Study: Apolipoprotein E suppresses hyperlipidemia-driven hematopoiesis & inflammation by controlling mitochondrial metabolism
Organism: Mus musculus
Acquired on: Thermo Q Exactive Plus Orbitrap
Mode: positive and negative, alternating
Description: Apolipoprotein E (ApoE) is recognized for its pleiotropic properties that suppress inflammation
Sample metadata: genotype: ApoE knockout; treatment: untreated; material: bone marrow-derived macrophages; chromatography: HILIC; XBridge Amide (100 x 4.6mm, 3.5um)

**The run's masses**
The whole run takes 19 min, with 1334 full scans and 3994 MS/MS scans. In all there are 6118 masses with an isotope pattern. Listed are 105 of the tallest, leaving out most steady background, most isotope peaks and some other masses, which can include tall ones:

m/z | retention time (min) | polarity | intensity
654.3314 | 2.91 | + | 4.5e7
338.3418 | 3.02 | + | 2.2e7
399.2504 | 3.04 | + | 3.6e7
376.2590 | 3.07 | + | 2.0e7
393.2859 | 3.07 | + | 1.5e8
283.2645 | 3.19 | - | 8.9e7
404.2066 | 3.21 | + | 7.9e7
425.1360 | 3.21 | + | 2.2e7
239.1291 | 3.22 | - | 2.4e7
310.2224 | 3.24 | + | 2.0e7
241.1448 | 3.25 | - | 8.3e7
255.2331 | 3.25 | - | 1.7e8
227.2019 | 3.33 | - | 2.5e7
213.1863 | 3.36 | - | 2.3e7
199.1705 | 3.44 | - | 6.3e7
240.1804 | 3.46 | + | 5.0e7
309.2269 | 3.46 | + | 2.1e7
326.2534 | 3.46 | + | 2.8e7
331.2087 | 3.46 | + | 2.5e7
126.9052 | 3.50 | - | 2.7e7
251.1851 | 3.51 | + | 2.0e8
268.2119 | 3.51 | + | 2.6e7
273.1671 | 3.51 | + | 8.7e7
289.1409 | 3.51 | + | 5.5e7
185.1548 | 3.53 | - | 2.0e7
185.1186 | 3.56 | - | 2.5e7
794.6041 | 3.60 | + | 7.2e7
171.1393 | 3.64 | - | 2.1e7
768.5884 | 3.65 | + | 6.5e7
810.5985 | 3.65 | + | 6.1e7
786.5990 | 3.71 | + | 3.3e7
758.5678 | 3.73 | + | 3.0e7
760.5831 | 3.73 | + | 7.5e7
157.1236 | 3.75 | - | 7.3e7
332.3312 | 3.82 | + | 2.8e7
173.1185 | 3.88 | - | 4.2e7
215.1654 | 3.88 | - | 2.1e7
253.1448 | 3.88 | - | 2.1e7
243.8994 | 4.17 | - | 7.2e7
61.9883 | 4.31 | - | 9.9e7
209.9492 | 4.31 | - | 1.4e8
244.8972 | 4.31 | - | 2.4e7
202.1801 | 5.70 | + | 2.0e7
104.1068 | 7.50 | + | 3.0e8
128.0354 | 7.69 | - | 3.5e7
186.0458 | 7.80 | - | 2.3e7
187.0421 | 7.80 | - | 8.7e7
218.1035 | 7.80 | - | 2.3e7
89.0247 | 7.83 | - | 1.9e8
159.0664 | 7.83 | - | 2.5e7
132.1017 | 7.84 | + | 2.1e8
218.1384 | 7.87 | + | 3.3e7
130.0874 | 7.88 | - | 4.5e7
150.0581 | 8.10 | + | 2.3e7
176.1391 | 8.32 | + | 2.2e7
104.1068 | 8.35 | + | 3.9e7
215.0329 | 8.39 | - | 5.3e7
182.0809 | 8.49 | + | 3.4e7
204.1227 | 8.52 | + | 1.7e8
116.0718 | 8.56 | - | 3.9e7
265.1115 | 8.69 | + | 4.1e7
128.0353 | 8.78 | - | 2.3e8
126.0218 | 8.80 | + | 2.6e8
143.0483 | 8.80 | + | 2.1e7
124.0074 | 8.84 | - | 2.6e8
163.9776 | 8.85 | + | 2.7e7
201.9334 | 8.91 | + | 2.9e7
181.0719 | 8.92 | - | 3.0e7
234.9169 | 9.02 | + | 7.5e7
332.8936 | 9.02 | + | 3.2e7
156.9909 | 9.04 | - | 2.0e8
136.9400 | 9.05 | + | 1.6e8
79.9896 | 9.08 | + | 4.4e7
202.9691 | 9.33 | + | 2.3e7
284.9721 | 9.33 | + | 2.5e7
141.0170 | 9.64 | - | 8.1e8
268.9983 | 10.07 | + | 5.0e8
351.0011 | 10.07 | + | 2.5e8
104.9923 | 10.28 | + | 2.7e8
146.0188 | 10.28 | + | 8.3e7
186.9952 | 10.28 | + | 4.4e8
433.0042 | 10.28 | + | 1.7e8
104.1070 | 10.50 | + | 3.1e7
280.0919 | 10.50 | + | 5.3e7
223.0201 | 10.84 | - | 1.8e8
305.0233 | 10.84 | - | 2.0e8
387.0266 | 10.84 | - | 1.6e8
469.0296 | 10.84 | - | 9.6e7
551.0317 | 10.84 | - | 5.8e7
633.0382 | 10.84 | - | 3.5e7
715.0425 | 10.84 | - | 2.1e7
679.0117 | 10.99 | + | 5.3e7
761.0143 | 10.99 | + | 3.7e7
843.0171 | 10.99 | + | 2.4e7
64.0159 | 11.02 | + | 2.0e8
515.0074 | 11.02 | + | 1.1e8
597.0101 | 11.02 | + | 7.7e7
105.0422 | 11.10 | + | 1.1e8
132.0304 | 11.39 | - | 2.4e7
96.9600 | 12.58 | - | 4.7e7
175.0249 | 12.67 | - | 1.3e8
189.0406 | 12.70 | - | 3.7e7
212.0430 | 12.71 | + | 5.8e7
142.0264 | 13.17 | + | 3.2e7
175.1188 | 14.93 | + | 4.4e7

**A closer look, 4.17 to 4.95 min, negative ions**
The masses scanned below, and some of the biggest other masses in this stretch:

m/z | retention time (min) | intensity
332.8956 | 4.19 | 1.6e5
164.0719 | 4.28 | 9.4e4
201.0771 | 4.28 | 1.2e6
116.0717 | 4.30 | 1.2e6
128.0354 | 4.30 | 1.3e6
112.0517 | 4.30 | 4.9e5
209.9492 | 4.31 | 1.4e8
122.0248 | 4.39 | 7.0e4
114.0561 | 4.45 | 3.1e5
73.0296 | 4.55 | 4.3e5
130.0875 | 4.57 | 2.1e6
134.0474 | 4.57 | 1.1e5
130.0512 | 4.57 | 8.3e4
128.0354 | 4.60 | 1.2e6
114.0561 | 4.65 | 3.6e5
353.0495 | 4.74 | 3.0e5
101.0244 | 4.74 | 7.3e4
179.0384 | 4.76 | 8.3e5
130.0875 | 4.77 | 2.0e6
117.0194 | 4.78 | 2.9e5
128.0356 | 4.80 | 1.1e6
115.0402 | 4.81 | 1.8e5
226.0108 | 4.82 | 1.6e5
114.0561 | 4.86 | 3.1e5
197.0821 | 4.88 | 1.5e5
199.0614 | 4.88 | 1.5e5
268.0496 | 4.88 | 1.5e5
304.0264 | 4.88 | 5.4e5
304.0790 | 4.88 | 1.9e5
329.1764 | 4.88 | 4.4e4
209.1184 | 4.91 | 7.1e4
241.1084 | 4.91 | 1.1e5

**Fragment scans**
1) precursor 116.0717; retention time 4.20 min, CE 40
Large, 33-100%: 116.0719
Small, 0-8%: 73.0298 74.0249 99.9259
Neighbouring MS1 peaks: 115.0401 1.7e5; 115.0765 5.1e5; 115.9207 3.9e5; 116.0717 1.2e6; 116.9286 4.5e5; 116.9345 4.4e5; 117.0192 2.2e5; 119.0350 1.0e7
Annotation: The ion is C5H10NO2-. A better scan would help confirm this. Estimated probability 0.97.
Fragment ions: 116.0719 = C5H10NO2- precursor; 74.0249 = C2H4NO2- (C3H6 lost); 73.0298 = C3H5O2- (C2H5N lost)

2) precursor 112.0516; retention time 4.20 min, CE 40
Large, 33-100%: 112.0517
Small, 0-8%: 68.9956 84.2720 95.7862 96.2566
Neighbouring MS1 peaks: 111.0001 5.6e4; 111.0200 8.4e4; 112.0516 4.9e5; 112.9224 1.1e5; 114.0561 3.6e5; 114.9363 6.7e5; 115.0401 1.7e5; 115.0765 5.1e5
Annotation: The ion is C4H6N3O-. A better scan would help confirm this.

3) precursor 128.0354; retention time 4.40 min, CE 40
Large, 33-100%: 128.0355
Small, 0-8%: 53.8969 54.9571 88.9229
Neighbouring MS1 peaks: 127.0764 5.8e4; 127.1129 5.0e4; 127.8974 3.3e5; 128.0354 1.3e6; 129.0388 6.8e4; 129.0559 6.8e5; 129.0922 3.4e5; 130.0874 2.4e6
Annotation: The ion is C5H6NO3-.

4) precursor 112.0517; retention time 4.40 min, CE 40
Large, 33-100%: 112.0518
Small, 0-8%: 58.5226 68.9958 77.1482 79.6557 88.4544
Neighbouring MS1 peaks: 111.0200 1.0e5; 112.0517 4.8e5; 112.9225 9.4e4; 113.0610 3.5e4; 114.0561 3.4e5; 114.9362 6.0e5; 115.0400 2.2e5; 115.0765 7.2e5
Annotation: The ion is C4H6N3O-. A better scan would help confirm this.

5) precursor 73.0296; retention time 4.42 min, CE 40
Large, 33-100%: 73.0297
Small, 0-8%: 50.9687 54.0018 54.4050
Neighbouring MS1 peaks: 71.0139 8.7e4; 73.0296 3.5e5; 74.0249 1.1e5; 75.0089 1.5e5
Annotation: Best ion formula, uncertain: C3H5O2-. A better scan would help confirm this.

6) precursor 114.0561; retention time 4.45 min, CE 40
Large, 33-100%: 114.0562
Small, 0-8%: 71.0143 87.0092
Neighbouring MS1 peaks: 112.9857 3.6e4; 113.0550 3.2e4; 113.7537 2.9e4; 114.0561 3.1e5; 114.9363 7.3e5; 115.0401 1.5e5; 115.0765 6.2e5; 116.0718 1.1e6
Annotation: Best ion formula, uncertain: C5H8NO2-. A better scan would help confirm this.

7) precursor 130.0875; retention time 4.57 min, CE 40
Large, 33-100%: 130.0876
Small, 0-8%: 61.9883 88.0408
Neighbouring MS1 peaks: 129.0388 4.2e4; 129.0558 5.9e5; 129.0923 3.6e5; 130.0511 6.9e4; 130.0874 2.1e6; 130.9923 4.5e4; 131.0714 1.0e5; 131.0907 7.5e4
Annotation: The ion is C6H12NO2-. A better scan would help confirm this.

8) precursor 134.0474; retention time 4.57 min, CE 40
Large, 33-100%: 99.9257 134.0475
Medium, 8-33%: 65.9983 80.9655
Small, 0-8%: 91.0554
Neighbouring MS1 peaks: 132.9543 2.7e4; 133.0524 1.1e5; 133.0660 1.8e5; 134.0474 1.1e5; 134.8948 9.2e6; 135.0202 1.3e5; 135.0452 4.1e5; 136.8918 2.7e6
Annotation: Best ion formula, uncertain: C5H4N5-.

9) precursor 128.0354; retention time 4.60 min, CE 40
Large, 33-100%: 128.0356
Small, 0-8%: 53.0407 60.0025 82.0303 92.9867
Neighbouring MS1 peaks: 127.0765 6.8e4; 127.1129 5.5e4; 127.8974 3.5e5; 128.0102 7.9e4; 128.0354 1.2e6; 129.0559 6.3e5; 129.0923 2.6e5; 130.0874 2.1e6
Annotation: The ion is C5H6NO3-. Estimated probability 1.00.
Fragment ions: 128.0356 = C5H6NO3- precursor; 82.0303 = C4H4NO- (CH2O2 lost); 53.0407 = C4H5- (CHNO3 lost)

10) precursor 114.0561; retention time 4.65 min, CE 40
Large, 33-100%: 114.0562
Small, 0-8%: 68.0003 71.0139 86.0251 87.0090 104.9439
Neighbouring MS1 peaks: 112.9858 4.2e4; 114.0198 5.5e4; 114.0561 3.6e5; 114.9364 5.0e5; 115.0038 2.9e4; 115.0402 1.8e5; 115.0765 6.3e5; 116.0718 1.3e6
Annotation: Likely formula C5H9NO2 ([M-H]-, ion C5H8NO2-).

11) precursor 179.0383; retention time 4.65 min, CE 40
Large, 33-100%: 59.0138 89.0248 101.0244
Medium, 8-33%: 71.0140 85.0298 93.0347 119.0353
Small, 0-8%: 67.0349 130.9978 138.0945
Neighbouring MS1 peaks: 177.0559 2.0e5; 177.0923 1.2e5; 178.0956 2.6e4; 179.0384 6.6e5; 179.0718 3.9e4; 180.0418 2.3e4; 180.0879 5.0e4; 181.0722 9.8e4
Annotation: Likely formula C6H12O4S ([M-H]-, ion C6H11O4S-). Estimated probability 0.84. Class: Organooxygen compounds.
Fragment ions: 119.0353 = C4H7O4- (C2H4S lost); 101.0244 = C4H5O3- (C2H6OS lost); 93.0347 = C6H5O-; 89.0248 = C3H5O3- (C3H6OS lost); 85.0298 = C4H5O2- (C2H6O2S lost); 71.0140 = C3H3O2- (C3H8O2S lost); 59.0138 = C2H3O2- (C4H8O2S lost)
Structure candidates for C6H12O4S [M-H]-, most likely first: S5-methyl-5-thio-ribose, CSCC1OC(O)C(O)C1O (0.22); 2-(hydroxymethyl)-5-methylsulfanyloxolane-3,4-diol, CSC1OC(CO)C(O)C1O (0.12); 2-(hydroxymethyl)-5-sulfanyloxane-3,4-diol, OCC1OCC(S)C(O)C1O (0.03); 2-(sulfanylmethyl)oxane-3,4,5-triol, OC1COC(CS)C(O)C1O (in silico) (0.03); none of these (0.60)

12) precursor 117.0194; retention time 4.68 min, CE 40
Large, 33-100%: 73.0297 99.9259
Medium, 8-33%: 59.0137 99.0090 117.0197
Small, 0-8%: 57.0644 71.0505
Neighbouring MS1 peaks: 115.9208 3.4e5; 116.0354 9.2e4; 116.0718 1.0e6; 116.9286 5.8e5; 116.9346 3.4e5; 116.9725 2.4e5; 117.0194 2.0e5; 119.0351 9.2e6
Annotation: The ion is C4H5O4-. Estimated probability 1.00.
Fragment ions: 117.0197 = C4H5O4- precursor; 99.0090 = C4H3O3- (H2O lost); 73.0297 = C3H5O2- (CO2 lost); 59.0137 = C2H3O2- (C2H2O2 lost)

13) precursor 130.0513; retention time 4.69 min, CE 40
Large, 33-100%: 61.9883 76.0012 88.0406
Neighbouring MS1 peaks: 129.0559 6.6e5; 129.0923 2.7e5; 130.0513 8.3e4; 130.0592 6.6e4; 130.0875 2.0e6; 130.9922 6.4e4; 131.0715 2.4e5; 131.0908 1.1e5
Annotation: The ion is C5H8NO3-. Estimated probability 1.00.
Fragment ions: 88.0406 = C3H6NO2- (C2H2O lost)

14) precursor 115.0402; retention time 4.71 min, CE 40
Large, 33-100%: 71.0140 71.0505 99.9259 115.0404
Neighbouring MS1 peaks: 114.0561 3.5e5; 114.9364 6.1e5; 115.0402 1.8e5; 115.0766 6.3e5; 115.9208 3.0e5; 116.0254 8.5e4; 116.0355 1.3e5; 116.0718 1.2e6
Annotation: Likely formula C5H8O3 ([M-H]-, ion C5H7O3-). Estimated probability 0.94.
Fragment ions: 115.0404 = C5H7O3- precursor; 71.0505 = C4H7O- (CO2 lost); 71.0140 = C3H3O2- (C2H4O lost)
Structure candidates for C5H8O3 [M-H]-, most likely first: Levulinic acid, CC(=O)CCC(=O)O (0.16); 5-oxopentanoate, O=CCCCC(=O)O (0.15); none of these (0.69)

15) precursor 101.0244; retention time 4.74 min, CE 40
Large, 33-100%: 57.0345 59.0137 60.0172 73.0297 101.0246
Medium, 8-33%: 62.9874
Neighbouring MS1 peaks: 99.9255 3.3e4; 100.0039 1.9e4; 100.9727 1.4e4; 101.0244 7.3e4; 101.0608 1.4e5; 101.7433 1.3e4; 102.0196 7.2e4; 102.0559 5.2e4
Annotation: The ion is C4H5O3-. Estimated probability 1.00. The spectrum may be mixed.
Fragment ions: 101.0246 = C4H5O3- precursor; 73.0297 = C3H5O2- (CO lost); 59.0137 = C2H3O2- (C2H2O lost); 57.0345 = C3H5O- (CO2 lost)

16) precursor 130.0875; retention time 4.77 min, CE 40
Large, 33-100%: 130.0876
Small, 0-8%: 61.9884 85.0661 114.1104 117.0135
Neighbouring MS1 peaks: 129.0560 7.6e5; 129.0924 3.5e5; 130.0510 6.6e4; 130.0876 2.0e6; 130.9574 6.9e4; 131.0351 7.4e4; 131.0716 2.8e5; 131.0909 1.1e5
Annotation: The ion is C6H12NO2-.

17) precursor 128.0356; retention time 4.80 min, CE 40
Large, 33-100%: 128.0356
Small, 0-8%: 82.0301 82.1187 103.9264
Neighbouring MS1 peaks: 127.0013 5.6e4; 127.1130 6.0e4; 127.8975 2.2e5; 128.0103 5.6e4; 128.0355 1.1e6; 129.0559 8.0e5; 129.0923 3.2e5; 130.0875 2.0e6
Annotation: The ion is C5H6NO3-.

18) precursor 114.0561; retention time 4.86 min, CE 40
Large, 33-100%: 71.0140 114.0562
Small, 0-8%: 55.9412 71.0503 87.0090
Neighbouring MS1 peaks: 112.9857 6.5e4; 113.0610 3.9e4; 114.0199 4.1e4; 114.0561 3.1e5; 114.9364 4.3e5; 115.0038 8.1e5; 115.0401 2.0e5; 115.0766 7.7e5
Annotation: Likely formula C5H9NO2 ([M-H]-, ion C5H8NO2-). Estimated probability 0.98.
Fragment ions: 114.0562 = C5H8NO2- precursor; 71.0503 = C4H7O- (HNCO lost); 71.0140 = C3H3O2- (C2H5N lost)
Structure candidates for C5H9NO2 [M-H]-, most likely first: 3-aminocyclobutane-1-carboxylic acid, NC1CC(C(=O)O)C1 (0.12); 4-methylazetidine-2-carboxylic acid, CC1CC(C(=O)O)N1 (0.05); 1-methylazetidine-2-carboxylic acid, CN1CCC1C(=O)O (0.04); 2-aminocyclobutane-1-carboxylic acid, NC1CCC1C(=O)O (0.04); none of these (0.75)

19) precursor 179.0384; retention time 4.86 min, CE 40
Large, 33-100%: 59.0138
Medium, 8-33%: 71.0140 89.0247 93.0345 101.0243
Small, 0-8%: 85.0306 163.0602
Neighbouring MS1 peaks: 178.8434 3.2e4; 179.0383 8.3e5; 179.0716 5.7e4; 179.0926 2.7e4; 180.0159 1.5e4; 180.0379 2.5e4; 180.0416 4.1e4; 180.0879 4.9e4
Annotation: Likely formula C6H12O4S ([M-H]-, ion C6H11O4S-). Estimated probability 0.85. Class: Organooxygen compounds.
Fragment ions: 101.0243 = C4H5O3- (C2H6OS lost); 93.0345 = C6H5O-; 89.0247 = C3H5O3- (C3H6OS lost); 85.0306 = C4H5O2- (C2H6O2S lost); 71.0140 = C3H3O2- (C3H8O2S lost); 59.0138 = C2H3O2- (C4H8O2S lost)
Structure candidates for C6H12O4S [M-H]-, most likely first: S5-methyl-5-thio-ribose, CSCC1OC(O)C(O)C1O (0.22); 2-(hydroxymethyl)-5-methylsulfanyloxolane-3,4-diol, CSC1OC(CO)C(O)C1O (0.12); 2-(hydroxymethyl)-5-sulfanyloxane-3,4-diol, OCC1OCC(S)C(O)C1O (0.03); 2-(sulfanylmethyl)oxane-3,4,5-triol, OC1COC(CS)C(O)C1O (in silico) (0.03); none of these (0.60)

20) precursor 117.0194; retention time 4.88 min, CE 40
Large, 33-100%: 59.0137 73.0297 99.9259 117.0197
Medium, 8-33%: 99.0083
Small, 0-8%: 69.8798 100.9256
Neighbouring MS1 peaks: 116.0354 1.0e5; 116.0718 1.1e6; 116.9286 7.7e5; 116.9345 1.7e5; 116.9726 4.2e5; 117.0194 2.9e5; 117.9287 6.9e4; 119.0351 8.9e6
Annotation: The ion is C4H5O4-. Estimated probability 1.00.
Fragment ions: 117.0197 = C4H5O4- precursor; 99.0083 = C4H3O3- (H2O lost); 73.0297 = C3H5O2- (CO2 lost); 59.0137 = C2H3O2- (C2H2O2 lost)

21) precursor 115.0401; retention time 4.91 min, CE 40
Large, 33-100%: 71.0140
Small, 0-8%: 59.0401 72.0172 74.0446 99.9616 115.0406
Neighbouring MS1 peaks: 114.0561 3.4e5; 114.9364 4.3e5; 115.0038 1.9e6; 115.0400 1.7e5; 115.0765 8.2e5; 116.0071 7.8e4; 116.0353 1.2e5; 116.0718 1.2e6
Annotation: Likely formula C5H8O3 ([M-H]-, ion C5H7O3-). Estimated probability 0.88. The spectrum may be mixed.
Fragment ions: 115.0406 = C5H7O3- precursor; 71.0140 = C3H3O2- (C2H4O lost)
Structure candidates for C5H8O3 [M-H]-, most likely first: 2-Oxopentanoic acid, CCCC(=O)C(=O)O (0.30); 4-hydroxy-3-methylbut-2-enoic acid, CC(=CC(=O)O)CO (0.05); Hydroxyethyl acrylate, C=CC(=O)OCCO (0.05); none of these (0.60)

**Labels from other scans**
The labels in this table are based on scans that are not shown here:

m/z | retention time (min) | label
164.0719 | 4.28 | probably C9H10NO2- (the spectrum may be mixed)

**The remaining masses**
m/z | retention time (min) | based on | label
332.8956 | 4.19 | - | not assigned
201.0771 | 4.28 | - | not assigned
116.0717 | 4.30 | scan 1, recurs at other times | probably C5H10NO2- (perhaps background, or a peak's tail)
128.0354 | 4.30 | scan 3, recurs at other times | probably C5H6NO3- (perhaps background, or a peak's tail)
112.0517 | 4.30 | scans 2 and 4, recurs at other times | probably C4H6N3O- (perhaps background, or a peak's tail)
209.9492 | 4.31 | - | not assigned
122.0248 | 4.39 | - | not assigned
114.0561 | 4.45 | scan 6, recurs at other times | tentatively C5H8NO2- (perhaps background, or a peak's tail)
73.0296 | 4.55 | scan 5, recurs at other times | tentatively C3H5O2- (perhaps background, or a peak's tail)
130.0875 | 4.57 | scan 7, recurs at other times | probably C6H12NO2- (perhaps background, or a peak's tail)
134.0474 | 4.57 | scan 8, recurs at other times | tentatively C5H4N5- (perhaps background, or a peak's tail)
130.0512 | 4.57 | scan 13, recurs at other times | C5H8NO3- (perhaps background, or a peak's tail)
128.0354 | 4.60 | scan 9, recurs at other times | C5H6NO3- (perhaps background, or a peak's tail)
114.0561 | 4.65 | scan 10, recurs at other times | probably C5H9NO2 [M-H]- (perhaps background, or a peak's tail)
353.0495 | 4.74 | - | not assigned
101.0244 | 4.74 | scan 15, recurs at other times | C4H5O3- (the spectrum may be mixed) (perhaps background, or a peak's tail)
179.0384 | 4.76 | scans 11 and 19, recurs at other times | probably C6H12O4S [M-H]- (perhaps background, or a peak's tail)
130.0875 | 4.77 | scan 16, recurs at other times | probably C6H12NO2- (perhaps background, or a peak's tail)
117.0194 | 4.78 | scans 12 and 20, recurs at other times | C4H5O4- (perhaps background, or a peak's tail)
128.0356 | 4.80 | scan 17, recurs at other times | probably C5H6NO3- (perhaps background, or a peak's tail)
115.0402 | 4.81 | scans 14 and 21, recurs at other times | probably C5H8O3 [M-H]- (perhaps background, or a peak's tail)
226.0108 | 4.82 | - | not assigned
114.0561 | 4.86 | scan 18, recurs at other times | probably C5H9NO2 [M-H]- (perhaps background, or a peak's tail)
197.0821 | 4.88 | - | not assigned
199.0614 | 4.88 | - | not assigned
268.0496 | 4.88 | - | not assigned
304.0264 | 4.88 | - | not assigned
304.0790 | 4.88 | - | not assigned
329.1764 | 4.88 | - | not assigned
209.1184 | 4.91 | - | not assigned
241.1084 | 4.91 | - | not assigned